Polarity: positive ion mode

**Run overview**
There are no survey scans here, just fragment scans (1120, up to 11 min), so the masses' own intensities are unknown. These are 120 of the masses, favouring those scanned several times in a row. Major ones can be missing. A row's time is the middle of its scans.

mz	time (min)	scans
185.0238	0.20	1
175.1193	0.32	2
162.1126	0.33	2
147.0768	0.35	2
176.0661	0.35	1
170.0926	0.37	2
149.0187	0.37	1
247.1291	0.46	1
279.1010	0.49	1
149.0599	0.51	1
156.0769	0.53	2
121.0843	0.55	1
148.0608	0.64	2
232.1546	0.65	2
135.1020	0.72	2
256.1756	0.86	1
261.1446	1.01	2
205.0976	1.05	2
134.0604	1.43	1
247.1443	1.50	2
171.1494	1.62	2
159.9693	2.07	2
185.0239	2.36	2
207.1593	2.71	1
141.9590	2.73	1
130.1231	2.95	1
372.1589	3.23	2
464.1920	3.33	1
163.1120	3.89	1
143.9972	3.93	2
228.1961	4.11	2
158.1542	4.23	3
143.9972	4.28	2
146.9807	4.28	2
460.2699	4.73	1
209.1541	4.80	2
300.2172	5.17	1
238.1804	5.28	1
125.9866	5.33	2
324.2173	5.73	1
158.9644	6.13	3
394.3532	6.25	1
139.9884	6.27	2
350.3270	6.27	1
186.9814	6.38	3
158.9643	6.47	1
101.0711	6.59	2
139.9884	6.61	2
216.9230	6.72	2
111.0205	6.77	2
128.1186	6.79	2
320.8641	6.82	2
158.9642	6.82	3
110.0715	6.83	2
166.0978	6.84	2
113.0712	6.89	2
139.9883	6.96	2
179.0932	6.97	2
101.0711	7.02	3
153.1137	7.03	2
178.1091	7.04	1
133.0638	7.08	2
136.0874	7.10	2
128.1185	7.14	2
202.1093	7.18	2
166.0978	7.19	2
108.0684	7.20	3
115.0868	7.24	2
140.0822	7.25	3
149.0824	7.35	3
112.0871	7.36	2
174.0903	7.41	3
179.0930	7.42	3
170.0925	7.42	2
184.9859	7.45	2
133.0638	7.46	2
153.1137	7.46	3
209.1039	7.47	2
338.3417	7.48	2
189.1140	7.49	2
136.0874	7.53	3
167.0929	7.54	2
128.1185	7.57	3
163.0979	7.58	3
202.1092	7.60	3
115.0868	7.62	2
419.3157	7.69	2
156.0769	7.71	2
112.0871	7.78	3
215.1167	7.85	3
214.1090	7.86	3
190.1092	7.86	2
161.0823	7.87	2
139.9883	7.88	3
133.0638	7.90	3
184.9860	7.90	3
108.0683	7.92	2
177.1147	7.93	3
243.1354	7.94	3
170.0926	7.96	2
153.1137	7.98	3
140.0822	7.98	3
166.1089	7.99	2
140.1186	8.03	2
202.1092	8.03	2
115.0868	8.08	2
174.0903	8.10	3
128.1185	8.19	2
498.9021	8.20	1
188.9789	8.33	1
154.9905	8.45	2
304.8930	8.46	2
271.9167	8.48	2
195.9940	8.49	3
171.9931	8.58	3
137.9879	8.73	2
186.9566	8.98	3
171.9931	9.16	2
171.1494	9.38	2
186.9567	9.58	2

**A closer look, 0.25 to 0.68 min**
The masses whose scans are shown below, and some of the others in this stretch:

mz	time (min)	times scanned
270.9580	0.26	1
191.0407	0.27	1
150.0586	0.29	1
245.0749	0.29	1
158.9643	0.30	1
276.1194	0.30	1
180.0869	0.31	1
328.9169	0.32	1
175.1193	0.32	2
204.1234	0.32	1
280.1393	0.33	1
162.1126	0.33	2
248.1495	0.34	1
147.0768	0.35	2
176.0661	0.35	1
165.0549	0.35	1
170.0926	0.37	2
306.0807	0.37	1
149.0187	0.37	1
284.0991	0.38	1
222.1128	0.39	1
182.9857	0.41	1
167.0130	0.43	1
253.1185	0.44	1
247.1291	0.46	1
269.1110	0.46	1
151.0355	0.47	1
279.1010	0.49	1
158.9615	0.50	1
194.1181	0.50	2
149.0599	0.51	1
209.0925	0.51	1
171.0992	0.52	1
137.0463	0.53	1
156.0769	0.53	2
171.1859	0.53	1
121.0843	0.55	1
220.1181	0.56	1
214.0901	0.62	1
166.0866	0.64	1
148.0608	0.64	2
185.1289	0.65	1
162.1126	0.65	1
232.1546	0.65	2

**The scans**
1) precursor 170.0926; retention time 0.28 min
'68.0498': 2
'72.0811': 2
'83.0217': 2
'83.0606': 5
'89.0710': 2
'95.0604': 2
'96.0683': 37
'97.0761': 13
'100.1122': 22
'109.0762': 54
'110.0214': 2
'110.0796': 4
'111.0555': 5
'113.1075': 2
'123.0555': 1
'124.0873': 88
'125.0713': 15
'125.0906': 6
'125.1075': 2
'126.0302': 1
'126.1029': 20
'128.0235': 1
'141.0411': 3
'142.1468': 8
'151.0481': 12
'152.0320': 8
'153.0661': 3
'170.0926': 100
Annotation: Tentative: 3-methylhistidine (C7H11N3O2, [M+H]+), Cn1cncc1CC(N)C(=O)O, or a close isomer. Ambiguous: 1-Methyl-L-histidine (Cn1cnc(CC(N)C(=O)O)c1) fits too.
Assigned peaks: 170.0926 = C7H12N3O2+ precursor; 153.0661 = C7H9N2O2+ (loss of NH3); 126.1029 = C6H12N3+ (loss of CO2); 125.0713 = C6H9N2O+ (loss of CH3NO); 124.0873 = C6H10N3+ (loss of CH2O2); 109.0762 = C6H9N2+ (loss of CH3NO2); 97.0761 = C5H9N2+ (loss of C2H3NO2); 95.0604 = C5H7N2+ (loss of C2H5NO2); 83.0606 = C4H7N2+ (loss of C3H5NO2); 68.0498 = C4H6N+

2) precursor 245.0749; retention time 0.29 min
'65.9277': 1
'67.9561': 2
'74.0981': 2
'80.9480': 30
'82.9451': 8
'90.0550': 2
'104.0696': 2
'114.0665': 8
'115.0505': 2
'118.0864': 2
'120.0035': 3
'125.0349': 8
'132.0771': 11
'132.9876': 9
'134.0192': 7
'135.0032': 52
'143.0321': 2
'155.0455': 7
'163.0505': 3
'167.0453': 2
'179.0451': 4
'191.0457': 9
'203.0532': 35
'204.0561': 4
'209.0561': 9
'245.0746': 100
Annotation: C7H14N2NaO6+; most likely C7H14N2O6 as [M+Na]+. No structure assigned. (p = 0.93). Class: Organooxygen compounds. This ion alone may not settle the call.
Assigned peaks: 245.0746 = C7H14N2NaO6+ precursor; 203.0532 = C6H12NaO6+ (loss of CH2N2); 167.0453 = C7H7N2O3+; 155.0455 = C6H7N2O3+; 143.0321 = C4H8NaO4+; 135.0032 = C2H3N2O5+; 132.9876 = C2HN2O5+; 125.0349 = C5H5N2O2+; 118.0864 = C5H12NO2+; 115.0505 = C4H7N2O2+

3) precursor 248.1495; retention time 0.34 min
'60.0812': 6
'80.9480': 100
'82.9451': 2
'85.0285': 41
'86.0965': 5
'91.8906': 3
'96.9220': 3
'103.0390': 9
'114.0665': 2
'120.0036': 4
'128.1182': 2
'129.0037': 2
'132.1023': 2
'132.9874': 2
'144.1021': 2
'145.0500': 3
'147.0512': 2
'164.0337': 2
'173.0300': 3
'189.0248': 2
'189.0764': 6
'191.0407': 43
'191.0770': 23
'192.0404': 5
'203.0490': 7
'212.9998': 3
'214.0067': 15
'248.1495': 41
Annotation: Fragments are those of a acylcarnitine. Mass fits CAR 4:0;O, C11H21NO5, as [M+H]+.
Assigned peaks: 248.1495 = C11H22NO5+ precursor; 189.0764 = C8H13O5+ (loss of C3H9N); 103.0390 = C4H7O3+; 86.0965 = C5H12N+; 85.0285 = C4H5O2+; 60.0812 = C3H10N+

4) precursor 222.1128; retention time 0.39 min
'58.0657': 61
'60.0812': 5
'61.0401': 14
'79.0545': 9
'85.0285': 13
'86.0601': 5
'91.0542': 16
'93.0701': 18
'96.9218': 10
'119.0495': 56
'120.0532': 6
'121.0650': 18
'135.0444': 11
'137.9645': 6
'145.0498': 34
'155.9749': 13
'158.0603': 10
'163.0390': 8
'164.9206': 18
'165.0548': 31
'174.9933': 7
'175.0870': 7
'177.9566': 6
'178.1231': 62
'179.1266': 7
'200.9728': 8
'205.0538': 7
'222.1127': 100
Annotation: C12H16NO3+; most likely C12H15NO3 as [M+H]+. No structure assigned. (p = 0.90).
Ranked candidates for C12H15NO3 [M+H]+: 7% hydrocotarnine, COc1c2c(cc3c1OCO3)CCN(C)C2; 3% 5-(1,3-benzodioxol-4-yl)-2-methylmorpholine, CC1CNC(c2cccc3c2OCO3)CO1; 90% not listed
Assigned peaks: 222.1127 = C12H16NO3+ precursor; 178.1231 = C11H16NO+ (loss of CO2); 165.0548 = C9H9O3+ (loss of C3H7N); 163.0390 = C9H7O3+ (loss of C3H9N); 158.0603 = C10H8NO+; 135.0444 = C8H7O2+ (loss of C4H9NO); 121.0650 = C8H9O+; 119.0495 = C8H7O+; 93.0701 = C7H9+; 91.0542 = C7H7+; 86.0601 = C4H8NO+; 85.0285 = C4H5O2+; 79.0545 = C6H7+; 60.0812 = C3H10N+; 58.0657 = C3H8N+

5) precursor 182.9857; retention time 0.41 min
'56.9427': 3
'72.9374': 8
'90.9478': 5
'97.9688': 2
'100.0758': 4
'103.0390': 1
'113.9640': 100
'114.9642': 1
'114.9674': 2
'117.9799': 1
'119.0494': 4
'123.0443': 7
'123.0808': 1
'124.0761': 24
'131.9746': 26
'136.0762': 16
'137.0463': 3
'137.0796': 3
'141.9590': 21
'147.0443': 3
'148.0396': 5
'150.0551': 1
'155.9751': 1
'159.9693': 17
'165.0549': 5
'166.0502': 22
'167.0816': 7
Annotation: Likely inorganic or metal-containing ion. (p = 0.80)

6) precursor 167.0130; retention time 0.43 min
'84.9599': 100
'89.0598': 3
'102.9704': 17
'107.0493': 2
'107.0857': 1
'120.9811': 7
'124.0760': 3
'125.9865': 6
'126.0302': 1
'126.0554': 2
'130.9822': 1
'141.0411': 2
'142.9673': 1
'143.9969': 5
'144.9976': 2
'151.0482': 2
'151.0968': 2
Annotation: Likely inorganic or metal-containing ion. (p = 0.80)

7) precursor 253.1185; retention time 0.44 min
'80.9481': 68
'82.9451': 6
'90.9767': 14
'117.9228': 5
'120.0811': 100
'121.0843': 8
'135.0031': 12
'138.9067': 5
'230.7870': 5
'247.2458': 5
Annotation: [M+H]+ of C12H16N2O4; probably H-Phe-Ser-OH, NC(Cc1ccccc1)C(=O)NC(CO)C(=O)O or a near isomer. (p = 0.73).
Assigned peaks: 120.0811 = C8H10N+

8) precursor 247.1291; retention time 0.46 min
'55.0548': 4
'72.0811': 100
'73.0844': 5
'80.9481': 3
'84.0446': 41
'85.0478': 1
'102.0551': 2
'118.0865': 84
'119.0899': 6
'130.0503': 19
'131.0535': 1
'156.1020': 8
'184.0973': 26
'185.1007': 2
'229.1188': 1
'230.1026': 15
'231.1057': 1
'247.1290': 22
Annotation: [M+H]+ of C10H18N2O5, probably gamma-glutamylvaline, CC(C)C(NC(=O)CCC(N)C(=O)O)C(=O)O. (p = 0.71).
Ranked candidates for C10H18N2O5 [M+H]+: 71% gamma-glutamylvaline, CC(C)C(NC(=O)CCC(N)C(=O)O)C(=O)O; 4% 2-amino-5-[[(1S)-1-carboxybutyl]amino]-5-oxopentanoic acid, CCCC(NC(=O)CCC(N)C(=O)O)C(=O)O; 25% not listed
Assigned peaks: 247.1290 = C10H19N2O5+ precursor; 230.1026 = C10H16NO5+ (loss of NH3); 184.0973 = C9H14NO3+ (loss of CH5NO2); 156.1020 = C8H14NO2+ (loss of C2H5NO3); 130.0503 = C5H8NO3+ (piece *C(=O)CCC(N)C(=O)O); 118.0865 = C5H12NO2+ (piece *NC(C(=O)O)C(C)C); 84.0446 = C4H6NO+; 72.0811 = C4H10N+ valine immonium

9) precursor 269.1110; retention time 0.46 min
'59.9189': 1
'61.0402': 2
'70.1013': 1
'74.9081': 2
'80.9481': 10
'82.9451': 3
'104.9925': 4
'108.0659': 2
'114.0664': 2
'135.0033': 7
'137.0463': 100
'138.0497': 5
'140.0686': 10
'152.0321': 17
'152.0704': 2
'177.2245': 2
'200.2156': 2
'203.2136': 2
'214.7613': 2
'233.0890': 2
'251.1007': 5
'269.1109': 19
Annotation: Appears at about the same time as scan 8, and the two masses fit one molecule, C10H18N2O5, as [M+H]+ there and [M+Na]+ here. The ion is then C10H18N2NaO5+.

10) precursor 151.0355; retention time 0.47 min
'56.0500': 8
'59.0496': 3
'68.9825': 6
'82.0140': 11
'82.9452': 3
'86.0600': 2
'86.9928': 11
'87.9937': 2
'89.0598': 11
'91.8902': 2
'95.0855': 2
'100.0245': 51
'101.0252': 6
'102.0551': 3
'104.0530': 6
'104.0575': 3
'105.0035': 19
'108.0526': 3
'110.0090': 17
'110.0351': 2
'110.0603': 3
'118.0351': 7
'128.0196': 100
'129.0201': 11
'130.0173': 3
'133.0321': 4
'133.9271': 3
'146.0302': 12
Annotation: Probably not a sample metabolite as such: magnesium adduct ion, MgC5H7N2O2+. (p = 0.79)

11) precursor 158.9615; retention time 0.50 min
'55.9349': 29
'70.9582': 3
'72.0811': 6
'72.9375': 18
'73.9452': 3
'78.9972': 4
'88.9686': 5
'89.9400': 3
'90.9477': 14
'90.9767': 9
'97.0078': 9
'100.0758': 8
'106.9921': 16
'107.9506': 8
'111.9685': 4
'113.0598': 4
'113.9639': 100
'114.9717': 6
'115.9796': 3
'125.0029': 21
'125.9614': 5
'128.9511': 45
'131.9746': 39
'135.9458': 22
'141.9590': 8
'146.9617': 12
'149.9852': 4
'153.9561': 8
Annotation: Likely salt cluster ion. (p = 0.80)

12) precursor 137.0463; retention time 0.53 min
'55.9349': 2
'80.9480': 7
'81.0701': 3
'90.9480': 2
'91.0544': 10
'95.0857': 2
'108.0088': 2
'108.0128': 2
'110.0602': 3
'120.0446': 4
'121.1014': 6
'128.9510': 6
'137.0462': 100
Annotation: The ion is C5H5N4O+. A better scan would help confirm this.

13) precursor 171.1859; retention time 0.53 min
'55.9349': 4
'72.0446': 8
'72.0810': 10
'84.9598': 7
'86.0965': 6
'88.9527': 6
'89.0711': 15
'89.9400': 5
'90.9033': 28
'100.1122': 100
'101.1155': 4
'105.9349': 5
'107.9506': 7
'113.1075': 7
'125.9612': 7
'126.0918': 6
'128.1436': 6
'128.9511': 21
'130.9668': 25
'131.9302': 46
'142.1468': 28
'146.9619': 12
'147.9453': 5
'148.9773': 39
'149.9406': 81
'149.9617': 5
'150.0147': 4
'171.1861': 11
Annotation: C10H23N2+; most likely C10H22N2 as [M+H]+. No structure assigned. Much of the strong signal is not assigned to this ion.

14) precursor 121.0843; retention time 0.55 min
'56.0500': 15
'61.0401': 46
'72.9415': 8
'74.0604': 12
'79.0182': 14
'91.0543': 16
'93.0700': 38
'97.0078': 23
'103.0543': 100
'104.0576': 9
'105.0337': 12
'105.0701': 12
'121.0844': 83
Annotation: The ion is C8H10N+. The selected precursor is its M+1 isotope peak. (p = 0.97)

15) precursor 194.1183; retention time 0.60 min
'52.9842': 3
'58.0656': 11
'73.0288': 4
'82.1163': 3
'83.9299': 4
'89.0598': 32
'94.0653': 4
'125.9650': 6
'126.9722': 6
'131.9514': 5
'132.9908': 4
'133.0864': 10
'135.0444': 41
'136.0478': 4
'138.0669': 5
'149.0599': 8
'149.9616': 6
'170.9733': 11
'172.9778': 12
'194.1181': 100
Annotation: Ion formula probably C11H16NO2+. (p = 0.66).
Ranked candidates for C11H16NO2 [M]+: 47% (3-carboxyphenyl)methyl-trimethylazanium, C[N+](C)(C)Cc1cccc(C(=O)O)c1; 5% (4-carboxyphenyl)methyl-trimethylazanium, C[N+](C)(C)Cc1ccc(C(=O)O)cc1; 48% not listed
Assigned peaks: 194.1181 = C11H16NO2+ precursor; 149.0599 = C9H9O2+ (loss of C2H7N); 138.0669 = C8H10O2+•; 135.0444 = C8H7O2+ (loss of C3H9N); 94.0653 = C6H8N+; 73.0288 = C3H5O2+; 58.0656 = C3H8N+

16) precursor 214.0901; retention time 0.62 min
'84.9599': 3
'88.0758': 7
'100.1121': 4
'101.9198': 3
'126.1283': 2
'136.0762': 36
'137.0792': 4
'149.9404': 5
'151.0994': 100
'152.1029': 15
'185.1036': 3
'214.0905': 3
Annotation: C10H16NO2S+; most likely C10H15NO2S as [M+H]+. No structure assigned. (p = 0.97).
Ranked candidates for C10H15NO2S [M+H]+: 15% 4-methoxy-3,5-dimethyl-2-(methylsulfinylmethyl)pyridine, COc1c(C)cnc(CS(C)=O)c1C; 85% not listed
Assigned peaks: 214.0905 = C10H16NO2S+ precursor; 151.0994 = C9H13NO+•; 136.0762 = C8H10NO+ (loss of C2H6OS); 100.1121 = C6H14N+; 88.0758 = C4H10NO+

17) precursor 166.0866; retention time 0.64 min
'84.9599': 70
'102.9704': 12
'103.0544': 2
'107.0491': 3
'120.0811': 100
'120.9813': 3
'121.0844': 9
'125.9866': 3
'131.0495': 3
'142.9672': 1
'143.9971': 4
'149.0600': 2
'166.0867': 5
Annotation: [M+H]+ of C9H11NO2, probably Phenylalanine, NC(Cc1ccccc1)C(=O)O. (p = 0.83).
Ranked candidates for C9H11NO2 [M+H]+: 83% Phenylalanine, NC(Cc1ccccc1)C(=O)O; 17% not listed
Assigned peaks: 166.0867 = C9H12NO2+ precursor; 120.0811 = C8H10N+ phenylalanine immonium

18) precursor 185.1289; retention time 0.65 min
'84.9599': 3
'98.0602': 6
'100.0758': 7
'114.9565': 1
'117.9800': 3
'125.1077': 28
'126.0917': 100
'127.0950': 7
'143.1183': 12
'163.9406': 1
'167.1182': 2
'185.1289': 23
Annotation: C9H17N2O2+; most likely C9H16N2O2 as [M+H]+. No structure assigned. (p = 0.88).
Ranked candidates for C9H16N2O2 [M+H]+: 44% N-[3-(2-oxopyrrolidin-1-yl)propyl]acetamide, CC(=O)NCCCN1CCCC1=O; 56% not listed
Assigned peaks: 185.1289 = C9H17N2O2+ precursor; 143.1183 = C7H15N2O+ (loss of C2H2O); 126.0917 = C7H12NO+ (loss of C2H5NO); 125.1077 = C7H13N2+ (loss of C2H4O2); 100.0758 = C5H10NO+ (loss of C4H7NO); 98.0602 = C5H8NO+ (loss of C4H9NO)

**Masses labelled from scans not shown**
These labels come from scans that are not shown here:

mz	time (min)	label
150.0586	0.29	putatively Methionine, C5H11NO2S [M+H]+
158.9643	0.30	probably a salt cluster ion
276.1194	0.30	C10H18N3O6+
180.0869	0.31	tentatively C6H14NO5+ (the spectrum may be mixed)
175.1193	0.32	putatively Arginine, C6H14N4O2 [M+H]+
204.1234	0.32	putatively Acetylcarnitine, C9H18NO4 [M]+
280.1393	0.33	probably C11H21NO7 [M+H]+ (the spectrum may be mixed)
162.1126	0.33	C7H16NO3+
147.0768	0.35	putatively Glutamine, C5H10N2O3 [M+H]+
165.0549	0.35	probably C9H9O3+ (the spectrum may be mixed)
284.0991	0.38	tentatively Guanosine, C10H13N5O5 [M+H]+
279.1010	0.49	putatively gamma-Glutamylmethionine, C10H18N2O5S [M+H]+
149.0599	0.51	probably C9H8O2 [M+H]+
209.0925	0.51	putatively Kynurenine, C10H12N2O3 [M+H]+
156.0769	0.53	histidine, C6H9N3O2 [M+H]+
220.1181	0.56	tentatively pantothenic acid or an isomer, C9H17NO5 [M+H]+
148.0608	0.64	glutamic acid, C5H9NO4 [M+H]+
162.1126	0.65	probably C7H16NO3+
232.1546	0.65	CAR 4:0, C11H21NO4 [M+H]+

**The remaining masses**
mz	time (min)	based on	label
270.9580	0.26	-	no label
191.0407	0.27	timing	probably [M+2Na-H]+ of the molecule that gives 147.0768 (putatively Glutamine)
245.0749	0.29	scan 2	probably C7H14N2O6 [M+Na]+
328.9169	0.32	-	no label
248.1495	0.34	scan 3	CAR 4:0;O, C11H21NO5 [M+H]+
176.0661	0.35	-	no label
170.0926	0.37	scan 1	tentatively 3-methylhistidine or an isomer, C7H11N3O2 [M+H]+
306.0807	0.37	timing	probably [M+Na]+ of the molecule that gives 284.0991 (tentatively Guanosine)
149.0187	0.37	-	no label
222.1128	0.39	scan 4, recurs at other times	probably C12H15NO3 [M+H]+ (perhaps background, or a peak's tail)
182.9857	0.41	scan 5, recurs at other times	probably an inorganic or metal-containing ion (perhaps background, or a peak's tail)
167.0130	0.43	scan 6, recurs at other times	probably an inorganic or metal-containing ion (perhaps background, or a peak's tail)
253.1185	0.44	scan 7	likely H-Phe-Ser-OH or an isomer, C12H16N2O4 [M+H]+
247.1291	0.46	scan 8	likely gamma-glutamylvaline, C10H18N2O5 [M+H]+
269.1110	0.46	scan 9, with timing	probably [M+Na]+ of the molecule that gives 247.1291 (likely gamma-glutamylvaline)
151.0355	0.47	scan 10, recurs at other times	probably a magnesium adduct ion (perhaps background, or a peak's tail)
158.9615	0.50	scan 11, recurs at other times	probably a salt cluster ion (perhaps background, or a peak's tail)
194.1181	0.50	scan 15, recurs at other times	tentatively C11H16NO2+ (perhaps background, or a peak's tail)
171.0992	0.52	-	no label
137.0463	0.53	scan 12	probably C5H5N4O+
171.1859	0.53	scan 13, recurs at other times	probably C10H22N2 [M+H]+ (the spectrum may be mixed) (perhaps background, or a peak's tail)
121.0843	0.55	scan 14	perhaps an isotope peak of C8H10N+
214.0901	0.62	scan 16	probably C10H15NO2S [M+H]+
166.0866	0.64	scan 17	likely Phenylalanine, C9H11NO2 [M+H]+
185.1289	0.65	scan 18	probably C9H16N2O2 [M+H]+

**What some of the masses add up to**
- At 0.35 min, 2 masses probably come from one molecule, putatively Glutamine (C5H10N2O3): 147.0768 [M+H]+ and 191.0407 [M+2Na-H]+.
- At 0.38 min, 2 masses probably come from one molecule, tentatively Guanosine (C10H13N5O5): 284.0991 [M+H]+ and 306.0807 [M+Na]+.
- At 0.46 min, 2 masses probably come from one molecule, likely gamma-glutamylvaline (C10H18N2O5): 247.1291 [M+H]+ and 269.1110 [M+Na]+.